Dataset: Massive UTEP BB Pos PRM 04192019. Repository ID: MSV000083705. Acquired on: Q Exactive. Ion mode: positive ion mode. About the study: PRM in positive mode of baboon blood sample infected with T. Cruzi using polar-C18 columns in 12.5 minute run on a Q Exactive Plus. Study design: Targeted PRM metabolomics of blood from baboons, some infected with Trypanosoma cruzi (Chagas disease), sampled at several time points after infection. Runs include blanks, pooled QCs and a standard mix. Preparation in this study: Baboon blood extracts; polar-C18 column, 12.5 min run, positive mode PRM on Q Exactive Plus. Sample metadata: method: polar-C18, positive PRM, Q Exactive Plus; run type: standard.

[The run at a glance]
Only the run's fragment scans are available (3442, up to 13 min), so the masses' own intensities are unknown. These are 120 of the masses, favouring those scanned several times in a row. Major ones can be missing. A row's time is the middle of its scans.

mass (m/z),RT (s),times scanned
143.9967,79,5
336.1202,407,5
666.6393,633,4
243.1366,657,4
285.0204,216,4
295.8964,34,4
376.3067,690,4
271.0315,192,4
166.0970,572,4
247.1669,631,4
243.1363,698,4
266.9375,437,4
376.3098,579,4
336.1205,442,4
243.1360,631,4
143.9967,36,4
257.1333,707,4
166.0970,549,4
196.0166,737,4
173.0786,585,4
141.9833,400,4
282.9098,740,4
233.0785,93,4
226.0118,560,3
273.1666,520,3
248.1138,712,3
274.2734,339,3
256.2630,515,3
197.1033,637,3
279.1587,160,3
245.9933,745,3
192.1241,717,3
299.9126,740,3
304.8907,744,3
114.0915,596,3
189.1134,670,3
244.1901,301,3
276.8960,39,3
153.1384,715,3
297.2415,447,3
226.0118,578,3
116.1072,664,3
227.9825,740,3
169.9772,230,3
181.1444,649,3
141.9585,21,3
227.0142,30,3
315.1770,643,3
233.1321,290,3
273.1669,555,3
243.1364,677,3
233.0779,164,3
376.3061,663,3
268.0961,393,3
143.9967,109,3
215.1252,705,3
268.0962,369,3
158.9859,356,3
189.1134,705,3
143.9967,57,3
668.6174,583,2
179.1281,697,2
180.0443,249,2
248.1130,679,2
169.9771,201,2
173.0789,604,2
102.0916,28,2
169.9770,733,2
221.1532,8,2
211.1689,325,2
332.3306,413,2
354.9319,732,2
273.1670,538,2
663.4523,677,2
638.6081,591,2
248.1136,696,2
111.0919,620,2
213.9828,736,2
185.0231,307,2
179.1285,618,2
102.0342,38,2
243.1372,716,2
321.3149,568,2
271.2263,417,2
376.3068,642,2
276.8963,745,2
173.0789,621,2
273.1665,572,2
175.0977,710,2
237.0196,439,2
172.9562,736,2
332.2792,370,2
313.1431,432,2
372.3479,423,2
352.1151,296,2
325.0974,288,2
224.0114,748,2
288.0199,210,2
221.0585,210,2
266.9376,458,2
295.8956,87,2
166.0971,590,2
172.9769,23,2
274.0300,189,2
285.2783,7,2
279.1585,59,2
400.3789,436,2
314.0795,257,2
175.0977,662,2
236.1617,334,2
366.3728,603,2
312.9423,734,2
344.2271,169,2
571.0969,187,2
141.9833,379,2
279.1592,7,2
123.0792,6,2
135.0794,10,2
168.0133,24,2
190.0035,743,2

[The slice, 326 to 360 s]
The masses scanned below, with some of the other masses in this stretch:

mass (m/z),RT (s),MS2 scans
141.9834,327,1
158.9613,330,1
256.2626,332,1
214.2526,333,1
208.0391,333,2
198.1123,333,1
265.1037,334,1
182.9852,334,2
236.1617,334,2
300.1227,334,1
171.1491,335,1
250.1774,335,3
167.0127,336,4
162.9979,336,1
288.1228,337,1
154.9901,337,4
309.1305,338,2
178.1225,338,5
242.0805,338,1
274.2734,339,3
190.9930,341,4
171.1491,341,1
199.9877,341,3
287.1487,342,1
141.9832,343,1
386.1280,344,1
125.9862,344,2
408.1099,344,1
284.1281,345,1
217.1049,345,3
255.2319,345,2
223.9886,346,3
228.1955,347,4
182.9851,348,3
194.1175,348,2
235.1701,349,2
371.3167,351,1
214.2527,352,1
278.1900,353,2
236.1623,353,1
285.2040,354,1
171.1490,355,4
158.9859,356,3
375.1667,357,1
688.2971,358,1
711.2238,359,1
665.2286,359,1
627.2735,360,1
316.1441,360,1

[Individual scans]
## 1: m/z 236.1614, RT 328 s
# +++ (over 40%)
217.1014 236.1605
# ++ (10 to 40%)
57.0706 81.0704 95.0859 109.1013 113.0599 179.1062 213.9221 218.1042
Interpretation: Low-mass fragments fit 113.0599 C6H9O2+, 109.1013 C8H13+, 95.0859 C7H11+, 81.0704 C6H9+, 57.0706 C4H9+.

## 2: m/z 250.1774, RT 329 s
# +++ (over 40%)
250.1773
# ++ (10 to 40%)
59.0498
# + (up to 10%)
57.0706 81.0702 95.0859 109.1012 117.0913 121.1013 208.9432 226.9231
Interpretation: [M+Na]+ of C13H25NO2; a weak lead is 13-aminotridec-8-enoic acid, NCCCCC=CCCCCCCC(=O)O or something close to it. This ion alone may not settle the call. Estimated probability 0.62.
Peak formulas, by exact mass: m/z 250.1773 precursor | m/z 121.1013 C9H13+ | m/z 117.0913 C6H13O2+ (loss of C7H12NNa) | m/z 109.1012 C8H13+ (loss of C5H12NNaO2) | m/z 95.0859 C7H11+ (loss of C6H14NNaO2) | m/z 81.0702 C6H9+ (loss of C7H16NNaO2) | m/z 59.0498 C3H7O+ (loss of C10H18NNaO) | m/z 57.0706 C4H9+ (loss of C9H16NNaO2)

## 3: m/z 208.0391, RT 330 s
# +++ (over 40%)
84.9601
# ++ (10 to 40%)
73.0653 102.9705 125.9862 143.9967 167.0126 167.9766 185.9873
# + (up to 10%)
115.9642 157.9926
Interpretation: Likely inorganic or metal-containing ion. Estimated probability 0.80.

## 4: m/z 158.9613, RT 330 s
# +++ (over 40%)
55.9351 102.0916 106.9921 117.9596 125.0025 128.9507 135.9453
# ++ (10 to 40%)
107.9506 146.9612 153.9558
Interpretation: Likely salt cluster ion. Estimated probability 0.80.

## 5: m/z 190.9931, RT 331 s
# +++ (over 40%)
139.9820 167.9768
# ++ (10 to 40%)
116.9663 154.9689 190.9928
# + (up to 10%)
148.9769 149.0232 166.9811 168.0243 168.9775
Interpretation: Likely inorganic or metal-containing ion. Estimated probability 0.80.

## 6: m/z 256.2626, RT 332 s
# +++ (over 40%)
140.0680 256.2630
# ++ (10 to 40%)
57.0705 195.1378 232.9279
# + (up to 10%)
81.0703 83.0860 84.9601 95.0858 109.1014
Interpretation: Tentative composition C16H34NO+. Some main peaks are unassigned, so the spectrum may be mixed.

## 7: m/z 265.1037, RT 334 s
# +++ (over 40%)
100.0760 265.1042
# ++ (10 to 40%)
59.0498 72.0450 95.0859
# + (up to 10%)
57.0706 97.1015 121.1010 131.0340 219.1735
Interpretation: Candidate ion formulas, none certain: C10H21N2O2S2+, score 0.33; C9H17N2O7+, score 0.10. Low-mass fragments fit 121.1010 C9H13+, 100.0760 C5H10NO+, 97.1015 C7H13+, 95.0859 C7H11+, 72.0450 C3H6NO+, 59.0498 C3H7O+, 57.0706 C4H9+.

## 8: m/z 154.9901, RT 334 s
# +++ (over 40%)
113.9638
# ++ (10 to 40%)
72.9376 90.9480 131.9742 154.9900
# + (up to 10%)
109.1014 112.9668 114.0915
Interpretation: Likely inorganic or metal-containing ion. Estimated probability 0.80.

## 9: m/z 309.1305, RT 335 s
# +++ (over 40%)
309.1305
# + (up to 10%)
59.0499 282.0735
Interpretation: [M+Na]+ of C14H22O6; best candidate, uncertain: C=C(C)C(=O)OCCOCCOCCOC(=O)C(=C)C. This ion alone may not settle the call. Estimated probability 0.64.
Peak formulas, by exact mass: m/z 309.1305 precursor | m/z 59.0499 C3H7O+

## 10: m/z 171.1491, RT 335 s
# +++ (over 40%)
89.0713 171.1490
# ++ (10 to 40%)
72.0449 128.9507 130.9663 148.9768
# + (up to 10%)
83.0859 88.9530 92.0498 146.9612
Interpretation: [M+H]+ of C9H18N2O; best candidate, uncertain: 3-Cyclohexyl-1,1-dimethylurea, CN(C)C(=O)NC1CCCCC1. Estimated probability 0.57.
Peak formulas, by exact mass: m/z 171.1490 precursor | m/z 92.0498 C6H6N+ | m/z 89.0713 C3H9N2O+ (loss of C6H10) | m/z 83.0859 C6H11+ (loss of C3H8N2O) | m/z 72.0449 C3H6NO+ (loss of C6H13N)
Chance of each structure for C9H18N2O [M+H]+: 0.57 3-Cyclohexyl-1,1-dimethylurea, CN(C)C(=O)NC1CCCCC1 | 0.43 not listed

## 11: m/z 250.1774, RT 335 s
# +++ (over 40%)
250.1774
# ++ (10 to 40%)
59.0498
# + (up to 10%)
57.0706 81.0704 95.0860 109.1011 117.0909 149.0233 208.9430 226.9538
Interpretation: [M+Na]+ of C13H25NO2; a weak lead is 13-aminotridec-8-enoic acid, NCCCCC=CCCCCCCC(=O)O or something close to it. Estimated probability 0.61. Likely class: Fatty Acyls. This ion alone may not settle the call.
Peak formulas, by exact mass: m/z 250.1774 precursor | m/z 117.0909 C6H13O2+ (loss of C7H12NNa) | m/z 109.1011 C8H13+ (loss of C5H12NNaO2) | m/z 95.0860 C7H11+ (loss of C6H14NNaO2) | m/z 81.0704 C6H9+ (loss of C7H16NNaO2) | m/z 59.0498 C3H7O+ (loss of C10H18NNaO) | m/z 57.0706 C4H9+ (loss of C9H16NNaO2)

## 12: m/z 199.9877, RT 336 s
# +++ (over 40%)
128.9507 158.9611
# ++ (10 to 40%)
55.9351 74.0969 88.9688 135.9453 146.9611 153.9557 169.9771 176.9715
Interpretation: Likely inorganic or metal-containing ion. Estimated probability 0.80.

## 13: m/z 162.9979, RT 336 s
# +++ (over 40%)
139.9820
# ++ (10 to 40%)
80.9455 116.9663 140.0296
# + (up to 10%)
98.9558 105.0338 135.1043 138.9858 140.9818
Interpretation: Likely inorganic or metal-containing ion. Estimated probability 0.80.

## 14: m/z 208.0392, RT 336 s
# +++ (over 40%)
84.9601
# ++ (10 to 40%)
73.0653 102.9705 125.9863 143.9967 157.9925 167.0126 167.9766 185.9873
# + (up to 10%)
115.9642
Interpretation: Probably not a sample metabolite as such: calcium adduct ion, CaC7H10N3O2+. Estimated probability 0.63.

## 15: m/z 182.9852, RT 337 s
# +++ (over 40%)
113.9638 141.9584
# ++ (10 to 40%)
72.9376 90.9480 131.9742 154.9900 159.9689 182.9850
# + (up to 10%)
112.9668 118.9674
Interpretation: Likely inorganic or metal-containing ion. Estimated probability 0.80.

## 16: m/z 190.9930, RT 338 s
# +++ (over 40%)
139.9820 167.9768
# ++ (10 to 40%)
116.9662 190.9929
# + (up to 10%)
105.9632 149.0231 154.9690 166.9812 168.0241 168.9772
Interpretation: Likely inorganic or metal-containing ion. Estimated probability 0.80.

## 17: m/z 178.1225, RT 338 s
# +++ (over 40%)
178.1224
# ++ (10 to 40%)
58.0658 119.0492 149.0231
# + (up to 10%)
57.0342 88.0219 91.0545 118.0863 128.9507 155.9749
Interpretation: C11H16NO+; most likely C11H16NO as [M]+. No structure assigned. Estimated probability 0.85.
Peak formulas, by exact mass: m/z 178.1224 precursor | m/z 119.0492 C8H7O+ (loss of C3H9N) | m/z 91.0545 C7H7+ (loss of C4H9NO) | m/z 58.0658 C3H8N+ (loss of C8H8O) | m/z 57.0342 C3H5O+ (loss of C8H11N)

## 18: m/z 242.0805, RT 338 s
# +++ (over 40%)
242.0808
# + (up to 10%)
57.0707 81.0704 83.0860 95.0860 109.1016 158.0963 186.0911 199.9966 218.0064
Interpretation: Tentative composition C14H12NO3+.

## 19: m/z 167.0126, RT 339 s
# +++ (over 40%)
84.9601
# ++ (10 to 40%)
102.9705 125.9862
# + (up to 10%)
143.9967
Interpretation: Likely inorganic or metal-containing ion. Estimated probability 0.80.

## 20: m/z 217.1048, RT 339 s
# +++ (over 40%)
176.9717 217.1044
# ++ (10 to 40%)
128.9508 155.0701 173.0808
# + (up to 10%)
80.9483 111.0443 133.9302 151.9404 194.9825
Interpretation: Likely inorganic or metal-containing ion. Estimated probability 0.80.

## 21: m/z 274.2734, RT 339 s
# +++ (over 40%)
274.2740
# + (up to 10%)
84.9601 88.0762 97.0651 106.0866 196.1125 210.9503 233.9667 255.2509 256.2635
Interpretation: Composition C16H36NO2+; not identified further.

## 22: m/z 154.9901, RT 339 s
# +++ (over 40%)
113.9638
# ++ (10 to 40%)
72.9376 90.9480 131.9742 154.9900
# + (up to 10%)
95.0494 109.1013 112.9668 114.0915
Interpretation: Likely inorganic or metal-containing ion. Estimated probability 0.80.

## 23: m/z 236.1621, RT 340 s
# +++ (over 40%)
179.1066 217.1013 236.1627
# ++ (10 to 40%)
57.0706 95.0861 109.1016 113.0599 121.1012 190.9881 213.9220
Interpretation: Tentative composition C12H23NNaO2+. Estimated probability 0.56.
Peak formulas, by exact mass: m/z 236.1627 precursor | m/z 121.1012 C9H13+ | m/z 113.0599 C6H9O2+ (loss of C6H14NNa) | m/z 109.1016 C8H13+ (loss of C4H10NNaO2) | m/z 95.0861 C7H11+ (loss of C5H12NNaO2) | m/z 57.0706 C4H9+ (loss of C8H14NNaO2)

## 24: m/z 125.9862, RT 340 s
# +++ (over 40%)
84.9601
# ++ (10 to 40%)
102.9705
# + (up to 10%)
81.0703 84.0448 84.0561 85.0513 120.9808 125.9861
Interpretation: Probably not a sample metabolite as such: calcium adduct ion, CaC3H4NO2+. Estimated probability 0.65.

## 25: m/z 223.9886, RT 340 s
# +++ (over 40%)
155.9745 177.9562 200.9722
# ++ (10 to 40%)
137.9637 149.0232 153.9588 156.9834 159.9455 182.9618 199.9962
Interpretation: Likely inorganic or metal-containing ion. Estimated probability 0.80.

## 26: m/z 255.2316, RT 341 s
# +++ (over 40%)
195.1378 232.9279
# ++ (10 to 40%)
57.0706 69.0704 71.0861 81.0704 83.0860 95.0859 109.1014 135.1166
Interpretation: Tentative composition C16H31O2+. This spectrum alone may not be enough to confirm it. Estimated probability 0.72.
Peak formulas, by exact mass: m/z 135.1166 C10H15+ | m/z 109.1014 C8H13+ (loss of C8H18O2) | m/z 95.0859 C7H11+ (loss of C9H20O2) | m/z 83.0860 C6H11+ (loss of C10H20O2) | m/z 81.0704 C6H9+ (loss of C10H22O2) | m/z 71.0861 C5H11+ (loss of C11H20O2) | m/z 69.0704 C5H9+ (loss of C11H22O2) | m/z 57.0706 C4H9+ (loss of C12H22O2)

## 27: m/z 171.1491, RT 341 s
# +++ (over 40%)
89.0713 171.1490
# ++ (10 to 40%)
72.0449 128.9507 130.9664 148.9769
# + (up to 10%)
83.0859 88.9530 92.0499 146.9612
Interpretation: [M+H]+ of C9H18N2O; best candidate, uncertain: 3-Cyclohexyl-1,1-dimethylurea, CN(C)C(=O)NC1CCCCC1. Estimated probability 0.57.
Peak formulas, by exact mass: m/z 171.1490 precursor | m/z 92.0499 C6H6N+ | m/z 89.0713 C3H9N2O+ (loss of C6H10) | m/z 83.0859 C6H11+ (loss of C3H8N2O) | m/z 72.0449 C3H6NO+ (loss of C6H13N)
Chance of each structure for C9H18N2O [M+H]+: 0.57 3-Cyclohexyl-1,1-dimethylurea, CN(C)C(=O)NC1CCCCC1 | 0.43 not listed

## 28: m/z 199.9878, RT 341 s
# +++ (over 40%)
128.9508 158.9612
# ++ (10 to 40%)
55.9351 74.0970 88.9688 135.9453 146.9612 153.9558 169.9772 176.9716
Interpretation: Likely inorganic or metal-containing ion. Estimated probability 0.80.

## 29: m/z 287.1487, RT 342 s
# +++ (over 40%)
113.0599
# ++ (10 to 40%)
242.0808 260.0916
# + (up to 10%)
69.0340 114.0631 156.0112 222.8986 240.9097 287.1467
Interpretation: [M+H]+ of C14H22O6; best candidate, uncertain: C=C(C)C(=O)OCCOCCOCCOC(=O)C(=C)C. A better scan would help confirm this. Estimated probability 0.68.
Peak formulas, by exact mass: m/z 287.1467 precursor | m/z 113.0599 C6H9O2+ (loss of C8H14O4) | m/z 69.0340 C4H5O+
Chance of each structure for C14H22O6 [M+H]+: 0.68 C=C(C)C(=O)OCCOCCOCCOC(=O)C(=C)C | 0.32 not listed

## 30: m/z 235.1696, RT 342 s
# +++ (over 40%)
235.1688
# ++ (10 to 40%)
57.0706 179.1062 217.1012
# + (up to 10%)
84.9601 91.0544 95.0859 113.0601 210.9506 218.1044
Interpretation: C15H23O2+; most likely C15H22O2 as [M+H]+. No structure assigned.

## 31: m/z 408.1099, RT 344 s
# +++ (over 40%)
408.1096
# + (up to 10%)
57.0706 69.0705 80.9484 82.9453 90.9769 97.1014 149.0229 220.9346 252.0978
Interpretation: Composition C18H19N5NaO3S+; not identified further. This ion alone may not settle the call.

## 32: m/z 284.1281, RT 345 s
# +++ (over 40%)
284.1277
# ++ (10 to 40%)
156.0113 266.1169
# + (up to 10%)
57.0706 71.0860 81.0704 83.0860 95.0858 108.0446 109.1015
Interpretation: Tentative composition C17H18NO3+. Estimated probability 0.60.
Peak formulas, by exact mass: m/z 284.1277 precursor | m/z 266.1169 C17H16NO2+ (loss of H2O) | m/z 109.1015 C8H13+ (loss of C9H5NO3) | m/z 108.0446 C6H6NO+ (loss of C11H12O2) | m/z 95.0858 C7H11+ (loss of C10H7NO3) | m/z 83.0860 C6H11+ | m/z 81.0704 C6H9+ | m/z 71.0860 C5H11+ | m/z 57.0706 C4H9+

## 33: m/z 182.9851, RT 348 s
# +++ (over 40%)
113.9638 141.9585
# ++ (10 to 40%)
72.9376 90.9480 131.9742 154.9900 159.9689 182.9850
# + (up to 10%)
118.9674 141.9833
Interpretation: Likely inorganic or metal-containing ion. Estimated probability 0.80.

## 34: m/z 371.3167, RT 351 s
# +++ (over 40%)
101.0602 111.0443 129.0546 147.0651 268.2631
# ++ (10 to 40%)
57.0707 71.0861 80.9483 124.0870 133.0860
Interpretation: Composition C22H43O4+; not identified further. Estimated probability 1.00.
Peak formulas, by exact mass: m/z 147.0651 C6H11O4+ | m/z 129.0546 C6H9O3+ | m/z 111.0443 C6H7O2+ | m/z 101.0602 C5H9O2+ | m/z 71.0861 C5H11+ | m/z 57.0707 C4H9+

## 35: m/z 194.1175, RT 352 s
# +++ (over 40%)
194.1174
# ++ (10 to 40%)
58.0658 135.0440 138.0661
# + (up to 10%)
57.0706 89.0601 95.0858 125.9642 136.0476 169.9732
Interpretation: Composition C11H16NO2+; not identified further. Estimated probability 0.97.
Peak formulas, by exact mass: m/z 194.1174 precursor | m/z 135.0440 C8H7O2+ (loss of C3H9N) | m/z 95.0858 C7H11+ (loss of C4H5NO2) | m/z 58.0658 C3H8N+ (loss of C8H8O2) | m/z 57.0706 C4H9+ (loss of C7H7NO2)

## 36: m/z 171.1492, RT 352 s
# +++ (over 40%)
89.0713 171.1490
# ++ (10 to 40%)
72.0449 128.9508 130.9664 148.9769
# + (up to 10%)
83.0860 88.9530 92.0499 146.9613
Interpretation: Composition C9H19N2O+; not identified further. Estimated probability 0.96.
Peak formulas, by exact mass: m/z 171.1490 precursor | m/z 92.0499 C6H6N+ | m/z 89.0713 C3H9N2O+ (loss of C6H10) | m/z 83.0860 C6H11+ (loss of C3H8N2O) | m/z 72.0449 C3H6NO+ (loss of C6H13N)
Chance of each structure for C9H18N2O [M+H]+: 0.18 3-Cyclohexyl-1,1-dimethylurea, CN(C)C(=O)NC1CCCCC1 | 0.82 not listed

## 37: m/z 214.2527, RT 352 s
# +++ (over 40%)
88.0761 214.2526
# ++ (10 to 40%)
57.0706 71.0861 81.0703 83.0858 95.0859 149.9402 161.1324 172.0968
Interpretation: C14H32N+; most likely C14H28 as [M+NH4]+. No structure assigned.

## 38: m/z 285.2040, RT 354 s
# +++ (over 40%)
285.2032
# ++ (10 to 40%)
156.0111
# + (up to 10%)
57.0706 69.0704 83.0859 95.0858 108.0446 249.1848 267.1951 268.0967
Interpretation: Losses from the precursor: H2O to 267.1951. Low-mass fragments fit 83.0859 C6H11+, 69.0704 C5H9+, 57.0706 C4H9+.

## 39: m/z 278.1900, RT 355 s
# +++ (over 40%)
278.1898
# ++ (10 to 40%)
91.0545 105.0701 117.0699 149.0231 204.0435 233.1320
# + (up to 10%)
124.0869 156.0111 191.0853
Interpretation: Composition C20H24N+; not identified further. Estimated probability 1.00. Likely class: Dibenzocycloheptenes.
Peak formulas, by exact mass: m/z 278.1898 precursor | m/z 233.1320 C18H17+ (loss of C2H7N) | m/z 191.0853 C15H11+ (loss of C5H13N) | m/z 117.0699 C9H9+ (loss of C11H15N) | m/z 105.0701 C8H9+ (loss of C12H15N) | m/z 91.0545 C7H7+ (loss of C13H17N)

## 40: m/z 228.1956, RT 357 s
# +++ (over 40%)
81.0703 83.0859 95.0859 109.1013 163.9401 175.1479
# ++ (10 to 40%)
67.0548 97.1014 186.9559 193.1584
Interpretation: Composition C13H26NO2+; not identified further. Estimated probability 1.00.
Peak formulas, by exact mass: m/z 193.1584 C13H21O+ (loss of H2O + NH3) | m/z 175.1479 C13H19+ (loss of 2 H2O + NH3) | m/z 109.1013 C8H13+ (loss of C5H13NO2) | m/z 97.1014 C7H13+ (loss of C6H13NO2) | m/z 95.0859 C7H11+ (loss of C6H15NO2) | m/z 83.0859 C6H11+ (loss of C7H15NO2) | m/z 81.0703 C6H9+ (loss of C7H17NO2) | m/z 67.0548 C5H7+ (loss of C8H19NO2)

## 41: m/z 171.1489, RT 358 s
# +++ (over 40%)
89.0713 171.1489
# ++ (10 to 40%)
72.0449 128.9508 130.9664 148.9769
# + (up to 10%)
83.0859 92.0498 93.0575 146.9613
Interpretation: Composition C9H19N2O+; not identified further. Estimated probability 0.96.
Peak formulas, by exact mass: m/z 171.1489 precursor | m/z 92.0498 C6H6N+ | m/z 89.0713 C3H9N2O+ (loss of C6H10) | m/z 83.0859 C6H11+ (loss of C3H8N2O) | m/z 72.0449 C3H6NO+ (loss of C6H13N)
Chance of each structure for C9H18N2O [M+H]+: 0.18 3-Cyclohexyl-1,1-dimethylurea, CN(C)C(=O)NC1CCCCC1 | 0.82 not listed

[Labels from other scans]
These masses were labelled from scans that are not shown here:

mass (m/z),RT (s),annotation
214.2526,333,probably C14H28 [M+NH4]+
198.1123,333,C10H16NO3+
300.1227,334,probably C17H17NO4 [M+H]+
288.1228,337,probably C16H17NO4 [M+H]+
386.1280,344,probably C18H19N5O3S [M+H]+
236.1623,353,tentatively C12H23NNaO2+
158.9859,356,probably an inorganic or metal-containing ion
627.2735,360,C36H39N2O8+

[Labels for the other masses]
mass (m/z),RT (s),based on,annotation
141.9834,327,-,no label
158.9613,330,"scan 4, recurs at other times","probably a salt cluster ion (perhaps background, or a peak's tail)"
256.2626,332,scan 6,tentatively C16H34NO+ (the spectrum may be mixed)
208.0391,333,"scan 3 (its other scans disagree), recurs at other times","probably an inorganic or metal-containing ion (perhaps background, or a peak's tail)"
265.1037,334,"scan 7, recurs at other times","no label (perhaps background, or a peak's tail)"
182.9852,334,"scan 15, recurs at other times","probably an inorganic or metal-containing ion (perhaps background, or a peak's tail)"
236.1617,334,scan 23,tentatively C12H23NNaO2+
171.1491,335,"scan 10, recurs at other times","tentatively 3-Cyclohexyl-1,1-dimethylurea, C9H18N2O [M+H]+ (perhaps background, or a peak's tail)"
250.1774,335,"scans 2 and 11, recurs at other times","tentatively 13-aminotridec-8-enoic acid or an isomer, C13H25NO2 [M+Na]+ (perhaps background, or a peak's tail)"
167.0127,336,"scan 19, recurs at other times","probably an inorganic or metal-containing ion (perhaps background, or a peak's tail)"
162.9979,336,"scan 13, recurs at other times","probably an inorganic or metal-containing ion (perhaps background, or a peak's tail)"
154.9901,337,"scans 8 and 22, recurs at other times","probably an inorganic or metal-containing ion (perhaps background, or a peak's tail)"
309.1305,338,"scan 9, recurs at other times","tentatively C=C(C)C(=O)OCCOCCOCCOC(=O)C(=C)C, C14H22O6 [M+Na]+, usually a lab contaminant (perhaps background, or a peak's tail)"
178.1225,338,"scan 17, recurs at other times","probably C11H16NO [M]+ (perhaps background, or a peak's tail)"
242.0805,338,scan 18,tentatively C14H12NO3+
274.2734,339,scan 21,probably C16H36NO2+
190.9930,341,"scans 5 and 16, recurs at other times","probably an inorganic or metal-containing ion (perhaps background, or a peak's tail)"
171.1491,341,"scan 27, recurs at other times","tentatively 3-Cyclohexyl-1,1-dimethylurea, C9H18N2O [M+H]+ (perhaps background, or a peak's tail)"
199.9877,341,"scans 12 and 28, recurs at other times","probably an inorganic or metal-containing ion (perhaps background, or a peak's tail)"
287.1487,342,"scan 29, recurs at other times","tentatively C=C(C)C(=O)OCCOCCOCCOC(=O)C(=C)C, C14H22O6 [M+H]+, usually a lab contaminant (perhaps background, or a peak's tail)"
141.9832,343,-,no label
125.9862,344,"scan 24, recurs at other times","probably a calcium adduct ion (perhaps background, or a peak's tail)"
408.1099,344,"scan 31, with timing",probably [M+Na]+ of the molecule that gives 386.1280 (C18H19N5O3S)
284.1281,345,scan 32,tentatively C17H18NO3+
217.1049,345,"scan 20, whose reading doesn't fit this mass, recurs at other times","no label (perhaps background, or a peak's tail)"
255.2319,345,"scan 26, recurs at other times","tentatively C16H31O2+ (perhaps background, or a peak's tail)"
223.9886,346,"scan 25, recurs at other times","probably an inorganic or metal-containing ion (perhaps background, or a peak's tail)"
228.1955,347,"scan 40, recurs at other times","C13H26NO2+ (perhaps background, or a peak's tail)"
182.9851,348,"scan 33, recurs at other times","probably an inorganic or metal-containing ion (perhaps background, or a peak's tail)"
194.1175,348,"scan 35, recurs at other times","C11H16NO2+ (perhaps background, or a peak's tail)"
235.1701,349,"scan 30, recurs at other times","probably C15H22O2 [M+H]+ (perhaps background, or a peak's tail)"
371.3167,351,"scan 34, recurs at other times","C22H43O4+ (perhaps background, or a peak's tail)"
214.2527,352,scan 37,probably C14H28 [M+NH4]+
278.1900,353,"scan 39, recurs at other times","C20H24N+ (perhaps background, or a peak's tail)"
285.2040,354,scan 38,no label
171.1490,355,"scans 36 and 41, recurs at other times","C9H19N2O+ (perhaps background, or a peak's tail)"
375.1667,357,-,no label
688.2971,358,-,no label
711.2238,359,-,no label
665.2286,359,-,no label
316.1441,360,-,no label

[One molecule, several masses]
- At 344 s, 2 masses probably come from one molecule, C18H19N5O3S: 386.1280 [M+H]+ and 408.1099 [M+Na]+.